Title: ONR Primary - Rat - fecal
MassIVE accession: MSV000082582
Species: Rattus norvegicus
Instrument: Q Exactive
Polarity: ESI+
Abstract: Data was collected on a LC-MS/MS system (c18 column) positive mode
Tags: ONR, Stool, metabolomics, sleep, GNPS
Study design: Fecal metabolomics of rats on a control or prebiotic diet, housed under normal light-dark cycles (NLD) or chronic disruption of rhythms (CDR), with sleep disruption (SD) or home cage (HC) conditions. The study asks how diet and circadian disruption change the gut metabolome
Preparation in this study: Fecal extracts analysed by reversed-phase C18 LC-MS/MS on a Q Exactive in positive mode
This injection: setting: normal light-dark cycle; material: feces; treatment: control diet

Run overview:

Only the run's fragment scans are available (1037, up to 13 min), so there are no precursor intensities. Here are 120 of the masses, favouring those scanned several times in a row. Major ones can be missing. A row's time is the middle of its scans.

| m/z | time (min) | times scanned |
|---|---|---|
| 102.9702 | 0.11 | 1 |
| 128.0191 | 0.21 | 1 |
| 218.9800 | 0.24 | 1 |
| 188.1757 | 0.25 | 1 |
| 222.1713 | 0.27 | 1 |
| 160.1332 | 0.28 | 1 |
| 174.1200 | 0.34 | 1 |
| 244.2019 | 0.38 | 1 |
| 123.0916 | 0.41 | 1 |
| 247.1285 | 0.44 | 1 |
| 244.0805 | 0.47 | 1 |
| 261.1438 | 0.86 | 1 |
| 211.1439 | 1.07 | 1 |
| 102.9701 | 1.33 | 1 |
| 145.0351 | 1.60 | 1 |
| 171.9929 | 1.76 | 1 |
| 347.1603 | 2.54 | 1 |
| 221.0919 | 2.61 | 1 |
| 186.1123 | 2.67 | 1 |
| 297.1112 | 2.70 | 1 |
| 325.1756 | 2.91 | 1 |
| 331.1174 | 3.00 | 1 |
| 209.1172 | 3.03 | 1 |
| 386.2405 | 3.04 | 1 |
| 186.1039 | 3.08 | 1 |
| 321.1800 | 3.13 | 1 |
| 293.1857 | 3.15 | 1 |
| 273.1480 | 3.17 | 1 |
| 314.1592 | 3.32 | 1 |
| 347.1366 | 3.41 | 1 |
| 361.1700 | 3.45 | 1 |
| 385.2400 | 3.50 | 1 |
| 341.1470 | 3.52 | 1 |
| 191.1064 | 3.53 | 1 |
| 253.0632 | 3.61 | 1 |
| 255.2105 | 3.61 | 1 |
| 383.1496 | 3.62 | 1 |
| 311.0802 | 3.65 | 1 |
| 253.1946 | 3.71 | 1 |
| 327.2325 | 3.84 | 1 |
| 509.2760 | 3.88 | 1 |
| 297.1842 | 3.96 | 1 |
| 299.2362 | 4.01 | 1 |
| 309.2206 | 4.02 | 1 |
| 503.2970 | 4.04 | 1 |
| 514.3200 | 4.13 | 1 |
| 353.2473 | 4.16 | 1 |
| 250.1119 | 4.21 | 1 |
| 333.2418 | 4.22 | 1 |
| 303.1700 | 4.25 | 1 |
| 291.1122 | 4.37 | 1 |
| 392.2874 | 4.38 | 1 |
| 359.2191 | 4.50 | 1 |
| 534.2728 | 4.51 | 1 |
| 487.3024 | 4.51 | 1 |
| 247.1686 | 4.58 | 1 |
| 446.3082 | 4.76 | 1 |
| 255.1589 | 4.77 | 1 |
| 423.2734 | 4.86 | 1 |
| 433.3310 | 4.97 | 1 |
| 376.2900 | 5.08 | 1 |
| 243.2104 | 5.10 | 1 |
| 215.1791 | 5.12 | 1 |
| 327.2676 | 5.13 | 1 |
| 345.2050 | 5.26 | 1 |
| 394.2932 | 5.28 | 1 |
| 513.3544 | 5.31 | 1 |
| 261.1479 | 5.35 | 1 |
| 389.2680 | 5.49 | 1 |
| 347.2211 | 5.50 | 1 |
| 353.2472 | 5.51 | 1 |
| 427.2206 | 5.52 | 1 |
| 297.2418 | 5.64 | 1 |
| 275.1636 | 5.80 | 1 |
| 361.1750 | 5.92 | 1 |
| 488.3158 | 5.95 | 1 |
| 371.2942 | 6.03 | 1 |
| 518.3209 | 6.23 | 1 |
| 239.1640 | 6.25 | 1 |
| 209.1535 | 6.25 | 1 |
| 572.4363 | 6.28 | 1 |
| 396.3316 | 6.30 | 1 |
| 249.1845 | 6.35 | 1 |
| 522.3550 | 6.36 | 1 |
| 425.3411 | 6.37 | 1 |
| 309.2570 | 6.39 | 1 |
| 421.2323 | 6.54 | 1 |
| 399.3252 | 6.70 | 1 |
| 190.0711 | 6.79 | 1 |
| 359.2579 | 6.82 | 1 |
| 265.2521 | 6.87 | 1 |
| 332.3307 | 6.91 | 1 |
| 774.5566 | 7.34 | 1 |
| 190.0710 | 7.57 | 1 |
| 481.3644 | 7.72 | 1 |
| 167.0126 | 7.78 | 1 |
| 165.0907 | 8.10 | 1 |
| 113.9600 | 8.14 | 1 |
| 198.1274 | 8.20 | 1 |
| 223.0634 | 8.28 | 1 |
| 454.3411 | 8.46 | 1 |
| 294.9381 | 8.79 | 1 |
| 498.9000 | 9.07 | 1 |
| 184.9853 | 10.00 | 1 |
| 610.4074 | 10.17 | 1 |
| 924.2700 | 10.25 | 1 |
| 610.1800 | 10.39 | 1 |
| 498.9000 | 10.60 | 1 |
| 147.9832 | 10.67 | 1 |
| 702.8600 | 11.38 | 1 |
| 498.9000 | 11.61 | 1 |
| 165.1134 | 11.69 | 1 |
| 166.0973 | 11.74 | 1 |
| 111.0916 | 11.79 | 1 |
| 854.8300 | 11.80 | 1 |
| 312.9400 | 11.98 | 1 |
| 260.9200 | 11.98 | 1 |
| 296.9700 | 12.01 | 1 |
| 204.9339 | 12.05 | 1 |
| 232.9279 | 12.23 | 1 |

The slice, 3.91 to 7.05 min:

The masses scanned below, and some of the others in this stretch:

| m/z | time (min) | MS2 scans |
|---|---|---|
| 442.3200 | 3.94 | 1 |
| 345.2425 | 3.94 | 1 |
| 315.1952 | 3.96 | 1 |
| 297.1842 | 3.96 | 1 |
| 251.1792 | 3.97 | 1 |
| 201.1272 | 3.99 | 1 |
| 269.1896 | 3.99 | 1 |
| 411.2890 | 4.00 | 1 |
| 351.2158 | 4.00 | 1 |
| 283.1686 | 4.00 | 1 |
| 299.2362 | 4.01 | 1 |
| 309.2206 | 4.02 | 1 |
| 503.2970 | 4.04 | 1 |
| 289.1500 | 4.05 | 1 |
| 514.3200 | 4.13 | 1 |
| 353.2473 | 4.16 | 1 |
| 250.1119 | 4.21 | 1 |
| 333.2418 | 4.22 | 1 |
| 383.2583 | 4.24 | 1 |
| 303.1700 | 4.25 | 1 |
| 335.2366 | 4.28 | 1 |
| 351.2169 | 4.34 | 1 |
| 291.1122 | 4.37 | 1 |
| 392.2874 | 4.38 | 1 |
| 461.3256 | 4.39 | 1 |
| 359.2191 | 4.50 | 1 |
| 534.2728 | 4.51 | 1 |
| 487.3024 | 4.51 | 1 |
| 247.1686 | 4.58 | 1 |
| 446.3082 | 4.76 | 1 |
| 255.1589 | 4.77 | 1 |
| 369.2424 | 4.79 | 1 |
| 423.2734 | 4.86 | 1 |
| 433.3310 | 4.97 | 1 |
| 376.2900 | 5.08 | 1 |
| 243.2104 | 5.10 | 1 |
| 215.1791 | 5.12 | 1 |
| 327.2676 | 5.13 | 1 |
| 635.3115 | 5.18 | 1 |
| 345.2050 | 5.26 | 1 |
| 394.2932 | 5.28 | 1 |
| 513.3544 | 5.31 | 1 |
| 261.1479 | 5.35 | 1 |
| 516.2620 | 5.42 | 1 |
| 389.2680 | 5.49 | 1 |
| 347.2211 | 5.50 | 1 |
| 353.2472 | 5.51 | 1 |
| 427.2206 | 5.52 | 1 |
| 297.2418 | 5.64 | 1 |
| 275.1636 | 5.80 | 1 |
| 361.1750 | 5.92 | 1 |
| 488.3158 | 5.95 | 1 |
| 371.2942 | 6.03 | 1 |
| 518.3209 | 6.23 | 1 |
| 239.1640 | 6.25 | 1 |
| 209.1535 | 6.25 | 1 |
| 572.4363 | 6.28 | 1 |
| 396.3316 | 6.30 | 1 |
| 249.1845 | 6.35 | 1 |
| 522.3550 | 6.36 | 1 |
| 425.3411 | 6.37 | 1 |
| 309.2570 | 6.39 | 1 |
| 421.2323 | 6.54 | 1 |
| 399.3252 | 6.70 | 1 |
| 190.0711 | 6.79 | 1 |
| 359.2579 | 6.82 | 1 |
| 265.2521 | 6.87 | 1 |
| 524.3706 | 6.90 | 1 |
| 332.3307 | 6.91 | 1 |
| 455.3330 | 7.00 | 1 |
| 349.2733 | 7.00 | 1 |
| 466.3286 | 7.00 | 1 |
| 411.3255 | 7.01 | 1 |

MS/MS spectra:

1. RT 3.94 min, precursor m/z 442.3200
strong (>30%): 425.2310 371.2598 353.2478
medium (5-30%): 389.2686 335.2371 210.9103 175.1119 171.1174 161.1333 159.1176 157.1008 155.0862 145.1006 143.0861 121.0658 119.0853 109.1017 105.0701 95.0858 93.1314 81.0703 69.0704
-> Small ions: 171.1174 C13H15+, 159.1176 C12H15+, 157.1008 C12H13+, 155.0862 C12H11+, 145.1006 C11H13+, 143.0861 C11H11+, 119.0853 C9H11+, 109.1017 C8H13+, 105.0701 C8H9+, 95.0858 C7H11+, 81.0703 C6H9+, 69.0704 C5H9+. No formula scored well. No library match.

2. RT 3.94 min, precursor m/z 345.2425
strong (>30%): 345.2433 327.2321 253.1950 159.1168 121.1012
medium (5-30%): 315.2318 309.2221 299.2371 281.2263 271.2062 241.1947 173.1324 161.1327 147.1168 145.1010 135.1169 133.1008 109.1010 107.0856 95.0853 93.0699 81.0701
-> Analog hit: a known compound | CC1(C(=O)O)CCCC2(C)C1CCC13CC(CCC21)C1(CO)OC31 | [M+H-H2O]+ | delta +28.0313 | +C2H4. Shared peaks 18, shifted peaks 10. That gives C22H33O3+. The link is tentative.
Peaks: 345.2433: C22H33O3+ precursor | 327.2321: C22H31O2+ (H2O lost) | 315.2318: C21H31O2+ (CH2O lost) | 309.2221: C22H29O+ (2 H2O lost) | 299.2371: C21H31O+ (CH2O2 lost) | 281.2263: C21H29+ (CH2O2 + H2O lost) | 271.2062: C19H27O+ (C3H6O2 lost) | 253.1950: C19H25+ (C3H8O3 lost) | 241.1947: C18H25+ (C4H8O3 lost) | 173.1324: C13H17+ (C9H16O3 lost) | 161.1327: C12H17+ (C10H16O3 lost) | 159.1168: C12H15+ (C10H18O3 lost) | 147.1168: C11H15+ (C11H18O3 lost) | 145.1010: C11H13+ | 135.1169: C10H15+ | 133.1008: C10H13+ | 121.1012: C9H13+ | 109.1010: C8H13+ | 107.0856: C8H11+ | 95.0853: C7H11+ | 93.0699: C7H9+ | 81.0701: C6H9+

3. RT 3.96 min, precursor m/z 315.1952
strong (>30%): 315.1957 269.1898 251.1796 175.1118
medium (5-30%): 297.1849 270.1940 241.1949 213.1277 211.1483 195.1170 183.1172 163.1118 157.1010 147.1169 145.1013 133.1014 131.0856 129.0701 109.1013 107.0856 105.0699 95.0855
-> Composition C20H27O3+; not identified further. (p = 1.00).
Peaks: 315.1957: C20H27O3+ precursor | 297.1849: C20H25O2+ (H2O lost) | 269.1898: C19H25O+ (CH2O2 lost) | 251.1796: C19H23+ (CH2O2 + H2O lost) | 241.1949: C18H25+ (C2H2O3 lost) | 213.1277: C15H17O+ (C5H10O2 lost) | 211.1483: C16H19+ (C4H8O3 lost) | 195.1170: C15H15+ (C5H12O3 lost) | 183.1172: C14H15+ (C6H12O3 lost) | 175.1118: C12H15O+ (C8H12O2 lost) | 163.1118: C11H15O+ (C9H12O2 lost) | 157.1010: C12H13+ (C8H14O3 lost) | 147.1169: C11H15+ (C9H12O3 lost) | 145.1013: C11H13+ (C9H14O3 lost) | 133.1014: C10H13+ (C10H14O3 lost) | 131.0856: C10H11+ (C10H16O3 lost) | 129.0701: C10H9+ (C10H18O3 lost) | 109.1013: C8H13+ | 107.0856: C8H11+ | 105.0699: C8H9+ | 95.0855: C7H11+

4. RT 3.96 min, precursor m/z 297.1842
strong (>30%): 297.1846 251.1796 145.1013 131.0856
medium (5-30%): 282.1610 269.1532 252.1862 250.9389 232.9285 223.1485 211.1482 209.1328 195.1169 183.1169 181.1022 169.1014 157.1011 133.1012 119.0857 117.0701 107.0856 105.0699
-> Composition C20H25O2+; not identified further. (p = 1.00). Likely class: Prenol lipids.
Peaks: 297.1846: C20H25O2+ precursor | 282.1610: C19H22O2+• | 269.1532: C18H21O2+ (C2H4 lost) | 252.1862: C19H24+• | 251.1796: C19H23+ (CH2O2 lost) | 223.1485: C17H19+ (C3H6O2 lost) | 211.1482: C16H19+ (C4H6O2 lost) | 209.1328: C16H17+ (C4H8O2 lost) | 195.1169: C15H15+ (C5H10O2 lost) | 183.1169: C14H15+ (C6H10O2 lost) | 181.1022: C14H13+ (C6H12O2 lost) | 169.1014: C13H13+ (C7H12O2 lost) | 157.1011: C12H13+ (C8H12O2 lost) | 145.1013: C11H13+ (C9H12O2 lost) | 133.1012: C10H13+ (C10H12O2 lost) | 131.0856: C10H11+ (C10H14O2 lost) | 119.0857: C9H11+ (C11H14O2 lost) | 117.0701: C9H9+ (C11H16O2 lost) | 107.0856: C8H11+ (C12H14O2 lost) | 105.0699: C8H9+ (C12H16O2 lost)

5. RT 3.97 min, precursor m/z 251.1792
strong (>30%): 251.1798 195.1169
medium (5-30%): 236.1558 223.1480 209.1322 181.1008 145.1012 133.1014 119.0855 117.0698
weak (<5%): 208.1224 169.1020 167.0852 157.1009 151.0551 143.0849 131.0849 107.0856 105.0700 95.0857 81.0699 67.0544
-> Composition C19H23+; not identified further. (p = 0.99).
Peaks: 251.1798: C19H23+ precursor | 236.1558: C18H20+• | 223.1480: C17H19+ (C2H4 lost) | 209.1322: C16H17+ (C3H6 lost) | 195.1169: C15H15+ (C4H8 lost) | 181.1008: C14H13+ (C5H10 lost) | 169.1020: C13H13+ (C6H10 lost) | 167.0852: C13H11+ (C6H12 lost) | 157.1009: C12H13+ (C7H10 lost) | 151.0551: C12H7+ (C7H16 lost) | 145.1012: C11H13+ (C8H10 lost) | 143.0849: C11H11+ (C8H12 lost) | 133.1014: C10H13+ (C9H10 lost) | 131.0849: C10H11+ (C9H12 lost) | 119.0855: C9H11+ (C10H12 lost) | 117.0698: C9H9+ (C10H14 lost) | 107.0856: C8H11+ (C11H12 lost) | 105.0700: C8H9+ (C11H14 lost) | 95.0857: C7H11+ (C12H12 lost) | 81.0699: C6H9+ (C13H14 lost) | 67.0544: C5H7+ (C14H16 lost)

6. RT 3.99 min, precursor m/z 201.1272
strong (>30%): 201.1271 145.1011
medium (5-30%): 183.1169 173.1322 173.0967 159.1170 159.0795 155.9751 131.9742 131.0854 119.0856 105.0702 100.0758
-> Composition C14H17O+; not identified further. (p = 0.99).
Peaks: 201.1271: C14H17O+ precursor | 183.1169: C14H15+ (H2O lost) | 173.1322: C13H17+ (CO lost) | 173.0967: C12H13O+ (C2H4 lost) | 159.1170: C12H15+ (C2H2O lost) | 159.0795: C11H11O+ (C3H6 lost) | 145.1011: C11H13+ (C3H4O lost) | 131.0854: C10H11+ (C4H6O lost) | 119.0856: C9H11+ (C5H6O lost) | 105.0702: C8H9+ (C6H8O lost)

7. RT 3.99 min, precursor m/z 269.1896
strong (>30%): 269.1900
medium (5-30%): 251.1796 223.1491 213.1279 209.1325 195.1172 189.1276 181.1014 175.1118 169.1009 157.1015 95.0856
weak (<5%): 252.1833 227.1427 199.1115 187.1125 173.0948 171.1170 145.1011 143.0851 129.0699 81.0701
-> Composition C19H25O+; not identified further. (p = 1.00).
Peaks: 269.1900: C19H25O+ precursor | 251.1796: C19H23+ (H2O lost) | 227.1427: C16H19O+ (C3H6 lost) | 223.1491: C17H19+ (C2H6O lost) | 213.1279: C15H17O+ (C4H8 lost) | 209.1325: C16H17+ (C3H8O lost) | 199.1115: C14H15O+ (C5H10 lost) | 195.1172: C15H15+ (C4H10O lost) | 189.1276: C13H17O+ (C6H8 lost) | 187.1125: C13H15O+ (C6H10 lost) | 181.1014: C14H13+ (C5H12O lost) | 175.1118: C12H15O+ (C7H10 lost) | 171.1170: C13H15+ (C6H10O lost) | 169.1009: C13H13+ (C6H12O lost) | 157.1015: C12H13+ (C7H12O lost) | 145.1011: C11H13+ (C8H12O lost) | 143.0851: C11H11+ (C8H14O lost) | 129.0699: C10H9+ (C9H16O lost) | 95.0856: C7H11+ (C12H14O lost) | 81.0701: C6H9+ (C13H16O lost)

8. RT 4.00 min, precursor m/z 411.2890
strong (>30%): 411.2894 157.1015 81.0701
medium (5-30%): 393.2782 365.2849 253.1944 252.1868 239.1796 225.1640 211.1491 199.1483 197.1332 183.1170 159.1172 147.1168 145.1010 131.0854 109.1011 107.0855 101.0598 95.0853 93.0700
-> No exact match. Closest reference: Iloprost, CC#CCC(C)C(O)C=CC1C(O)CC2CC(=CCCCC(=O)O)CC21 ([M+H-H2O]+ 343.2268), shifted by +68.0626 (+C5H8). 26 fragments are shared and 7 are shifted. Ion formula C27H39O3+. The scaffold is a hypothesis.
Peaks: 411.2894: C27H39O3+ precursor | 393.2782: C27H37O2+ (H2O lost) | 253.1944: C19H25+ (C8H14O3 lost) | 239.1796: C18H23+ (C9H16O3 lost) | 225.1640: C17H21+ (C10H18O3 lost) | 211.1491: C16H19+ | 199.1483: C15H19+ | 197.1332: C15H17+ | 183.1170: C14H15+ | 159.1172: C12H15+ | 157.1015: C12H13+ | 147.1168: C11H15+ | 145.1010: C11H13+ | 131.0854: C10H11+ | 109.1011: C8H13+ | 107.0855: C8H11+ | 95.0853: C7H11+ | 93.0700: C7H9+ | 81.0701: C6H9+

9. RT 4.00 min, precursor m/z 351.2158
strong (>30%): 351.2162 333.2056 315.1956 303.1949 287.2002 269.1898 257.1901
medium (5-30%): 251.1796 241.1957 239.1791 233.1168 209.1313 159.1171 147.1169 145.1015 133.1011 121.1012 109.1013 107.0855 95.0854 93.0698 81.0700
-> Composition C20H31O5+; not identified further. (p = 1.00). Likely class: Prenol lipids.
Peaks: 351.2162: C20H31O5+ precursor | 333.2056: C20H29O4+ (H2O lost) | 315.1956: C20H27O3+ (2 H2O lost) | 303.1949: C19H27O3+ (CH4O2 lost) | 287.2002: C19H27O2+ (CH2O2 + H2O lost) | 269.1898: C19H25O+ | 257.1901: C18H25O+ (C2H6O4 lost) | 251.1796: C19H23+ | 241.1957: C18H25+ (C2H6O5 lost) | 239.1791: C18H23+ | 233.1168: C14H17O3+ (C6H14O2 lost) | 159.1171: C12H15+ (C8H16O5 lost) | 147.1169: C11H15+ | 145.1015: C11H13+ | 133.1011: C10H13+ | 121.1012: C9H13+ | 109.1013: C8H13+ | 107.0855: C8H11+ | 95.0854: C7H11+ | 93.0698: C7H9+ | 81.0700: C6H9+

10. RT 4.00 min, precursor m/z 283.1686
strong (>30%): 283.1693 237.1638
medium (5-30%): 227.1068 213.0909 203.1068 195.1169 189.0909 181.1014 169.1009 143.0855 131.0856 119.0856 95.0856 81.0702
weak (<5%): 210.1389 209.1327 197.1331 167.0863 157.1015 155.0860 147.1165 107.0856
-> Composition C19H23O2+; not identified further. (p = 0.90).
Peaks: 283.1693: C19H23O2+ precursor | 237.1638: C18H21+ (CH2O2 lost) | 227.1068: C15H15O2+ (C4H8 lost) | 213.0909: C14H13O2+ (C5H10 lost) | 209.1327: C16H17+ (C3H6O2 lost) | 203.1068: C13H15O2+ (C6H8 lost) | 197.1331: C15H17+ (C4H6O2 lost) | 195.1169: C15H15+ (C4H8O2 lost) | 189.0909: C12H13O2+ (C7H10 lost) | 181.1014: C14H13+ (C5H10O2 lost) | 169.1009: C13H13+ (C6H10O2 lost) | 167.0863: C13H11+ (C6H12O2 lost) | 157.1015: C12H13+ (C7H10O2 lost) | 155.0860: C12H11+ (C7H12O2 lost) | 147.1165: C11H15+ (C8H8O2 lost) | 143.0855: C11H11+ (C8H12O2 lost) | 131.0856: C10H11+ (C9H12O2 lost) | 119.0856: C9H11+ (C10H12O2 lost) | 107.0856: C8H11+ (C11H12O2 lost) | 95.0856: C7H11+ (C12H12O2 lost) | 81.0702: C6H9+

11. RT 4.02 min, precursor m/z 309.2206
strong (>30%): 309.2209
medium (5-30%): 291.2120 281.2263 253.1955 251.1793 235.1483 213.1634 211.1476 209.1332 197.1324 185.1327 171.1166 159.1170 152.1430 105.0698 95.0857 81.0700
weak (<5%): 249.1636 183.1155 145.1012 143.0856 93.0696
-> Composition C22H29O+; not identified further. (p = 0.97).
Peaks: 309.2209: C22H29O+ precursor | 291.2120: C22H27+ (H2O lost) | 281.2263: C21H29+ (CO lost) | 253.1955: C19H25+ (C3H4O lost) | 251.1793: C19H23+ (C3H6O lost) | 249.1636: C19H21+ (C3H8O lost) | 235.1483: C18H19+ (C4H10O lost) | 213.1634: C16H21+ (C6H8O lost) | 211.1476: C16H19+ (C6H10O lost) | 209.1332: C16H17+ (C6H12O lost) | 197.1324: C15H17+ (C7H12O lost) | 185.1327: C14H17+ (C8H12O lost) | 171.1166: C13H15+ (C9H14O lost) | 159.1170: C12H15+ (C10H14O lost) | 145.1012: C11H13+ (C11H16O lost) | 143.0856: C11H11+ (C11H18O lost) | 105.0698: C8H9+ | 95.0857: C7H11+ | 93.0696: C7H9+ | 81.0700: C6H9+

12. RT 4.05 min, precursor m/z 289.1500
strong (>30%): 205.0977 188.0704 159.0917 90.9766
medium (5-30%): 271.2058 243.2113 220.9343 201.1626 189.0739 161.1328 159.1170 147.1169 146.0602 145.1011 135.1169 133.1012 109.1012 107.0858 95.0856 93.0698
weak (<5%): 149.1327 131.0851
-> Small ions: 159.0917 C10H11N2+. Possible markers: 159.0917 (tryptophan immonium). No formula scored well. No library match.

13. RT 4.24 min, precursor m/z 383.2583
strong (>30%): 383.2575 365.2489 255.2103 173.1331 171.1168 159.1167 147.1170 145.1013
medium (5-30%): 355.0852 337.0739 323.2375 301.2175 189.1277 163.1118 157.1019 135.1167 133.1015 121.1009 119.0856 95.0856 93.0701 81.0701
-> Composition C25H35O3+; not identified further. (p = 0.97).
Peaks: 383.2575: C25H35O3+ precursor | 365.2489: C25H33O2+ (H2O lost) | 323.2375: C23H31O+ (C2H4O2 lost) | 301.2175: C20H29O2+ (C5H6O lost) | 255.2103: C19H27+ (C6H8O3 lost) | 189.1277: C13H17O+ (C12H18O2 lost) | 173.1331: C13H17+ | 171.1168: C13H15+ | 163.1118: C11H15O+ | 159.1167: C12H15+ | 157.1019: C12H13+ | 147.1170: C11H15+ | 145.1013: C11H13+ | 135.1167: C10H15+ | 133.1015: C10H13+ | 121.1009: C9H13+ | 119.0856: C9H11+ | 95.0856: C7H11+ | 93.0701: C7H9+ | 81.0701: C6H9+

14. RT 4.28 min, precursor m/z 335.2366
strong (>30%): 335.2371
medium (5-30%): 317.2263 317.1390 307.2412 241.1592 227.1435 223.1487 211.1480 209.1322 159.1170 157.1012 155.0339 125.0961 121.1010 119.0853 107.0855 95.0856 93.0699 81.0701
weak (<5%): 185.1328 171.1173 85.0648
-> Composition C24H31O+; not identified further. (p = 0.97).
Peaks: 335.2371: C24H31O+ precursor | 317.2263: C24H29+ (H2O lost) | 307.2412: C23H31+ (CO lost) | 241.1592: C17H21O+ (C7H10 lost) | 227.1435: C16H19O+ (C8H12 lost) | 223.1487: C17H19+ (C7H12O lost) | 211.1480: C16H19+ (C8H12O lost) | 209.1322: C16H17+ (C8H14O lost) | 185.1328: C14H17+ (C10H14O lost) | 171.1173: C13H15+ (C11H16O lost) | 159.1170: C12H15+ (C12H16O lost) | 157.1012: C12H13+ (C12H18O lost) | 125.0961: C8H13O+ | 121.1010: C9H13+ | 119.0853: C9H11+ | 107.0855: C8H11+ | 95.0856: C7H11+ | 93.0699: C7H9+ | 85.0648: C5H9O+ | 81.0701: C6H9+

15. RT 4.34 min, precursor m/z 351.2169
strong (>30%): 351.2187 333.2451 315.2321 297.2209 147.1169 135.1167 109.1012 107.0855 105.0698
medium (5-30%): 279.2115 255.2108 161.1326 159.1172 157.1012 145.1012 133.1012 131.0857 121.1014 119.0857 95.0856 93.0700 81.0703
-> Composition C20H31O5+; not identified further. This ion alone may not settle the call. (p = 0.94).
Peaks: 351.2187: C20H31O5+ precursor | 255.2108: C19H27+ (CH4O5 lost) | 161.1326: C12H17+ (C8H14O5 lost) | 159.1172: C12H15+ (C8H16O5 lost) | 157.1012: C12H13+ (C8H18O5 lost) | 147.1169: C11H15+ | 145.1012: C11H13+ | 135.1167: C10H15+ | 133.1012: C10H13+ | 131.0857: C10H11+ | 121.1014: C9H13+ | 119.0857: C9H11+ | 109.1012: C8H13+ | 107.0855: C8H11+ | 105.0698: C8H9+ | 95.0856: C7H11+ | 93.0700: C7H9+ | 81.0703: C6H9+

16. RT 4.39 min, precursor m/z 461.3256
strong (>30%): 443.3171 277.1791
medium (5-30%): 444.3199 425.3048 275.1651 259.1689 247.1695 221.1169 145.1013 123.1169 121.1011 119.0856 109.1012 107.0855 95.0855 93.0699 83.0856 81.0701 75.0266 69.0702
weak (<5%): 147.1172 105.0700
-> Composition C28H45O5+; not identified further. (p = 0.99).
Peaks: 443.3171: C28H43O4+ (H2O lost) | 425.3048: C28H41O3+ (2 H2O lost) | 277.1791: C17H25O3+ (C11H20O2 lost) | 275.1651: C17H23O3+ (C11H22O2 lost) | 259.1689: C17H23O2+ | 247.1695: C16H23O2+ | 221.1169: C13H17O3+ | 147.1172: C11H15+ | 145.1013: C11H13+ | 123.1169: C9H15+ | 121.1011: C9H13+ | 119.0856: C9H11+ | 109.1012: C8H13+ | 107.0855: C8H11+ | 105.0700: C8H9+ | 95.0855: C7H11+ | 93.0699: C7H9+ | 83.0856: C6H11+ | 81.0701: C6H9+ | 69.0702: C5H9+

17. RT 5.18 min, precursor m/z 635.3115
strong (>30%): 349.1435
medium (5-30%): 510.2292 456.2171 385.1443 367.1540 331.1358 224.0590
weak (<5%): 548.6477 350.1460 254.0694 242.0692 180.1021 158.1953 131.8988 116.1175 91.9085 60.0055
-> Ranked ion formulas (unconfirmed): C39H43N2O6+, score 0.22. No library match.

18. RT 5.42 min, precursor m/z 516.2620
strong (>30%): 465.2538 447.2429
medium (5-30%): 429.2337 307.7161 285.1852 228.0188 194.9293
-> Ranked ion formulas (unconfirmed): C25H44NO6P2+, score 0.19. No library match.

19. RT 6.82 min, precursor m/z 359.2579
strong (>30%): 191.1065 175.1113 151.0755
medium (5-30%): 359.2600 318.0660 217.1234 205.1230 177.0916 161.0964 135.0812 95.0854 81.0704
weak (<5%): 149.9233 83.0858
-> Composition C23H35O3+; not identified further. (p = 1.00).
Peaks: 359.2600: C23H35O3+ precursor | 205.1230: C13H17O2+ (C10H18O lost) | 191.1065: C12H15O2+ (C11H20O lost) | 177.0916: C11H13O2+ (C12H22O lost) | 175.1113: C12H15O+ (C11H20O2 lost) | 161.0964: C11H13O+ (C12H22O2 lost) | 151.0755: C9H11O2+ | 135.0812: C9H11O+ | 95.0854: C7H11+ | 83.0858: C6H11+ | 81.0704: C6H9+

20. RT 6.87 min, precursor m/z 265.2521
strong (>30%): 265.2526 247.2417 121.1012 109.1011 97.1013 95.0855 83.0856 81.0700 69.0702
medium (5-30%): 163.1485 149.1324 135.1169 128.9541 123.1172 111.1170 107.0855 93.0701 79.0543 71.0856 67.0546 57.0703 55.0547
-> Lipid FA 18:1 (C18H34O2, [M+H-H2O]+), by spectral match.
Peaks: 265.2526: C18H33O+ precursor | 247.2417: C18H31+ (H2O lost) | 163.1485: C12H19+ (C6H14O lost) | 149.1324: C11H17+ (C7H16O lost) | 135.1169: C10H15+ (C8H18O lost) | 123.1172: C9H15+ (C9H18O lost) | 121.1012: C9H13+ (C9H20O lost) | 111.1170: C8H15+ (C10H18O lost) | 109.1011: C8H13+ (C10H20O lost) | 107.0855: C8H11+ (C10H22O lost) | 97.1013: C7H13+ (C11H20O lost) | 95.0855: C7H11+ (C11H22O lost) | 93.0701: C7H9+ (C11H24O lost) | 83.0856: C6H11+ (C12H22O lost) | 81.0700: C6H9+ (C12H24O lost) | 79.0543: C6H7+ (C12H26O lost) | 71.0856: C5H11+ (C13H22O lost) | 69.0702: C5H9+ (C13H24O lost) | 67.0546: C5H7+ (C13H26O lost) | 57.0703: C4H9+ | 55.0547: C4H7+

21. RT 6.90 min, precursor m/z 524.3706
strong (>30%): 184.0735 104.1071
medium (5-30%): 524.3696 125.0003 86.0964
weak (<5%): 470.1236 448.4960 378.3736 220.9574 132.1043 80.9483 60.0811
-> [M+H]+ of LPC 18:0, C26H54NO7P (rule-based lipid annotation).
Peaks: 524.3696: C26H55NO7P+ precursor | 184.0735: C5H15NO4P+ | 125.0003: C2H6O4P+ | 104.1071: C5H14NO+ | 86.0964: C5H12N+ | 60.0811: C3H10N+

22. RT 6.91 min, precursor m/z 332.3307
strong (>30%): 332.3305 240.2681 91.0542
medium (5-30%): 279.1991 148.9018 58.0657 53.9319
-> Composition C23H42N+; not identified further. (p = 1.00).
Peaks: 332.3305: C23H42N+ precursor | 240.2681: C16H34N+ (C7H8 lost) | 91.0542: C7H7+ | 58.0657: C3H8N+

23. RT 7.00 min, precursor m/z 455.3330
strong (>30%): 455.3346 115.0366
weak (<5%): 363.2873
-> Composition C24H48NaO6+; not identified further. (p = 0.95).
Peaks: 455.3346: C24H48NaO6+ precursor | 363.2873: C21H40NaO3+ (C3H8O3 lost) | 115.0366: C3H8NaO3+

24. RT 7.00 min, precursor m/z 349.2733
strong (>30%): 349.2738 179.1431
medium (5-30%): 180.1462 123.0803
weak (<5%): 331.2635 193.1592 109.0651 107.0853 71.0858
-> Composition C22H37O3+; not identified further. (p = 1.00).
Peaks: 349.2738: C22H37O3+ precursor | 331.2635: C22H35O2+ (H2O lost) | 193.1592: C13H21O+ (C9H16O2 lost) | 179.1431: C12H19O+ (C10H18O2 lost) | 123.0803: C8H11O+ | 109.0651: C7H9O+

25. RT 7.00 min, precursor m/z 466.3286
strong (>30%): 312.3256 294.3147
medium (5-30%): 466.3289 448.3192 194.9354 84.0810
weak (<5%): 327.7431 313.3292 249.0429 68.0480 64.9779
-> C23H49NO6P+; most likely C23H48NO6P as [M+H]+. No structure assigned. (p = 0.95).
Peaks: 466.3289: C23H49NO6P+ precursor | 448.3192: C23H47NO5P+ (H2O lost) | 312.3256: C20H42NO+ (C3H7O5P lost) | 294.3147: C20H40N+ (C3H9O6P lost) | 84.0810: C5H10N+

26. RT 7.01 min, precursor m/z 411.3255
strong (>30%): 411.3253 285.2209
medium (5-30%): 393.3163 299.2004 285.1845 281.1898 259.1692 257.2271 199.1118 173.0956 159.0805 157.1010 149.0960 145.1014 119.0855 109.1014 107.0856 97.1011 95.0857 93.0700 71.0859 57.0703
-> Composition C28H43O2+; not identified further. (p = 0.98).
Peaks: 411.3253: C28H43O2+ precursor | 393.3163: C28H41O+ (H2O lost) | 299.2004: C20H27O2+ (C8H16 lost) | 285.2209: C20H29O+ (C8H14O lost) | 285.1845: C19H25O2+ (C9H18 lost) | 281.1898: C20H25O+ (C8H18O lost) | 259.1692: C17H23O2+ (C11H20 lost) | 257.2271: C19H29+ (C9H14O2 lost) | 199.1118: C14H15O+ | 173.0956: C12H13O+ | 159.0805: C11H11O+ | 157.1010: C12H13+ | 149.0960: C10H13O+ | 145.1014: C11H13+ | 119.0855: C9H11+ | 109.1014: C8H13+ | 107.0856: C8H11+ | 97.1011: C7H13+ | 95.0857: C7H11+ | 93.0700: C7H9+ | 71.0859: C5H11+ | 57.0703: C4H9+

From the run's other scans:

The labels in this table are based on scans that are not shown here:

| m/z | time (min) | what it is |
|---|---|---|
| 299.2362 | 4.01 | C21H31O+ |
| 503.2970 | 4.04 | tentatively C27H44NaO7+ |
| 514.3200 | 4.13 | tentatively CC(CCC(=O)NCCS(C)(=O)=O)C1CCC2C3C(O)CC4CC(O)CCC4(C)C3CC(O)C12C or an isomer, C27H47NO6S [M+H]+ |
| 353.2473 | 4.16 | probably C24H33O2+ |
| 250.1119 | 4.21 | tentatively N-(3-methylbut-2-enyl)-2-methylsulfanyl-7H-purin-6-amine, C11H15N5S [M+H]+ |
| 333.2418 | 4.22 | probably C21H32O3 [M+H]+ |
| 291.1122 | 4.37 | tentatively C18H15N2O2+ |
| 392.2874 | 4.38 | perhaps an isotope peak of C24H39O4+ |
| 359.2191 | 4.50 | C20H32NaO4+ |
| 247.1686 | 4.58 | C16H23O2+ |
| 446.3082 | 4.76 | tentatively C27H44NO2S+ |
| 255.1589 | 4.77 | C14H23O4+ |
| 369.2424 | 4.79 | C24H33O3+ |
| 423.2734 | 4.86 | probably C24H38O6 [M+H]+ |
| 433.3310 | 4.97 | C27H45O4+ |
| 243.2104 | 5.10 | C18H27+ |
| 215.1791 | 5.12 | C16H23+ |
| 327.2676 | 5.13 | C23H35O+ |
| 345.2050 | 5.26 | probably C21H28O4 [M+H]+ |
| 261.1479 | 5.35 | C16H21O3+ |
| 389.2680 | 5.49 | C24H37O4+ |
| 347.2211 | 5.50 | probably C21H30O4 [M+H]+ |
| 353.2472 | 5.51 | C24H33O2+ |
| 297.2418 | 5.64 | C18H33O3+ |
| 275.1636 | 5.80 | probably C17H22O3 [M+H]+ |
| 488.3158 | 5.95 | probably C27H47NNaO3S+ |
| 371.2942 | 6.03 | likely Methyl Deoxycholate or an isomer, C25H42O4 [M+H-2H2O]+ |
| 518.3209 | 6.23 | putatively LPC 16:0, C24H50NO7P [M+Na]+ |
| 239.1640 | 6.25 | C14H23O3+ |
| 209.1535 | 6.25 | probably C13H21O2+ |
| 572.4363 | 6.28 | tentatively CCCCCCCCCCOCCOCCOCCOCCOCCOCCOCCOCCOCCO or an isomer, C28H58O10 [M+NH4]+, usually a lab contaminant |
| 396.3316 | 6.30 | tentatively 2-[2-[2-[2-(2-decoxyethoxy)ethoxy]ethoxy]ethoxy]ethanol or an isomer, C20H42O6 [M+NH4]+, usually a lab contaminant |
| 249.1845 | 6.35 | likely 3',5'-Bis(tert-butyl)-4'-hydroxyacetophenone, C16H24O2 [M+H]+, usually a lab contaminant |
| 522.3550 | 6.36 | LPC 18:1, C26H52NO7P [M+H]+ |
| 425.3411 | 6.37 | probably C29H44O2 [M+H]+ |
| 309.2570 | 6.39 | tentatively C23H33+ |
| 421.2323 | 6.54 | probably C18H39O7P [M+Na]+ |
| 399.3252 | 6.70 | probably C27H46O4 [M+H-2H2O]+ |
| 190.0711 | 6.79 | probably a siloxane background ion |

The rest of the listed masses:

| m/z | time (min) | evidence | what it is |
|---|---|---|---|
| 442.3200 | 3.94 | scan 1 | no label |
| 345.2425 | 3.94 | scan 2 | C22H33O3+ |
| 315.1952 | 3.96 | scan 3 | C20H27O3+ |
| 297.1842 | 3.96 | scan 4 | C20H25O2+ |
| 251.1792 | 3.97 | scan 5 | C19H23+ |
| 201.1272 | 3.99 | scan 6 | C14H17O+ |
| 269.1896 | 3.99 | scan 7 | C19H25O+ |
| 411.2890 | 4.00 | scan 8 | C27H39O3+ |
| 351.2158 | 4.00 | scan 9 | C20H31O5+ |
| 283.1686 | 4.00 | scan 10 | C19H23O2+ |
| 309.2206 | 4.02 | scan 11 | C22H29O+ |
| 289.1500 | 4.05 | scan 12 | no label |
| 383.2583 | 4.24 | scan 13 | C25H35O3+ |
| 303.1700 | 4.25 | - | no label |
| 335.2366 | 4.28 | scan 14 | C24H31O+ |
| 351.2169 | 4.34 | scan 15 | probably C20H31O5+ |
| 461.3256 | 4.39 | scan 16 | C28H45O5+ |
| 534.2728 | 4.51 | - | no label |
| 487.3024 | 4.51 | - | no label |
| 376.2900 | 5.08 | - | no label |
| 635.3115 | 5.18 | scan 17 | no label |
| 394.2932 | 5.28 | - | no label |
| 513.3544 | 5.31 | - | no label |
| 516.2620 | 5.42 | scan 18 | no label |
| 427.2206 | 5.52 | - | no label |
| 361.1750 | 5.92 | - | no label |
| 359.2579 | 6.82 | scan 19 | C23H35O3+ |
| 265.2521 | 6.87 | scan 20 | putatively FA 18:1, C18H34O2 [M+H-H2O]+ |
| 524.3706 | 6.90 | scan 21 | LPC 18:0, C26H54NO7P [M+H]+ |
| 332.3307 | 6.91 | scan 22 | C23H42N+ |
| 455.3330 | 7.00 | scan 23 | C24H48NaO6+ |
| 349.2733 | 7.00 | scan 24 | C22H37O3+ |
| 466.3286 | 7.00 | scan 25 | probably C23H48NO6P [M+H]+ |
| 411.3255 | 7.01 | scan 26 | C28H43O2+ |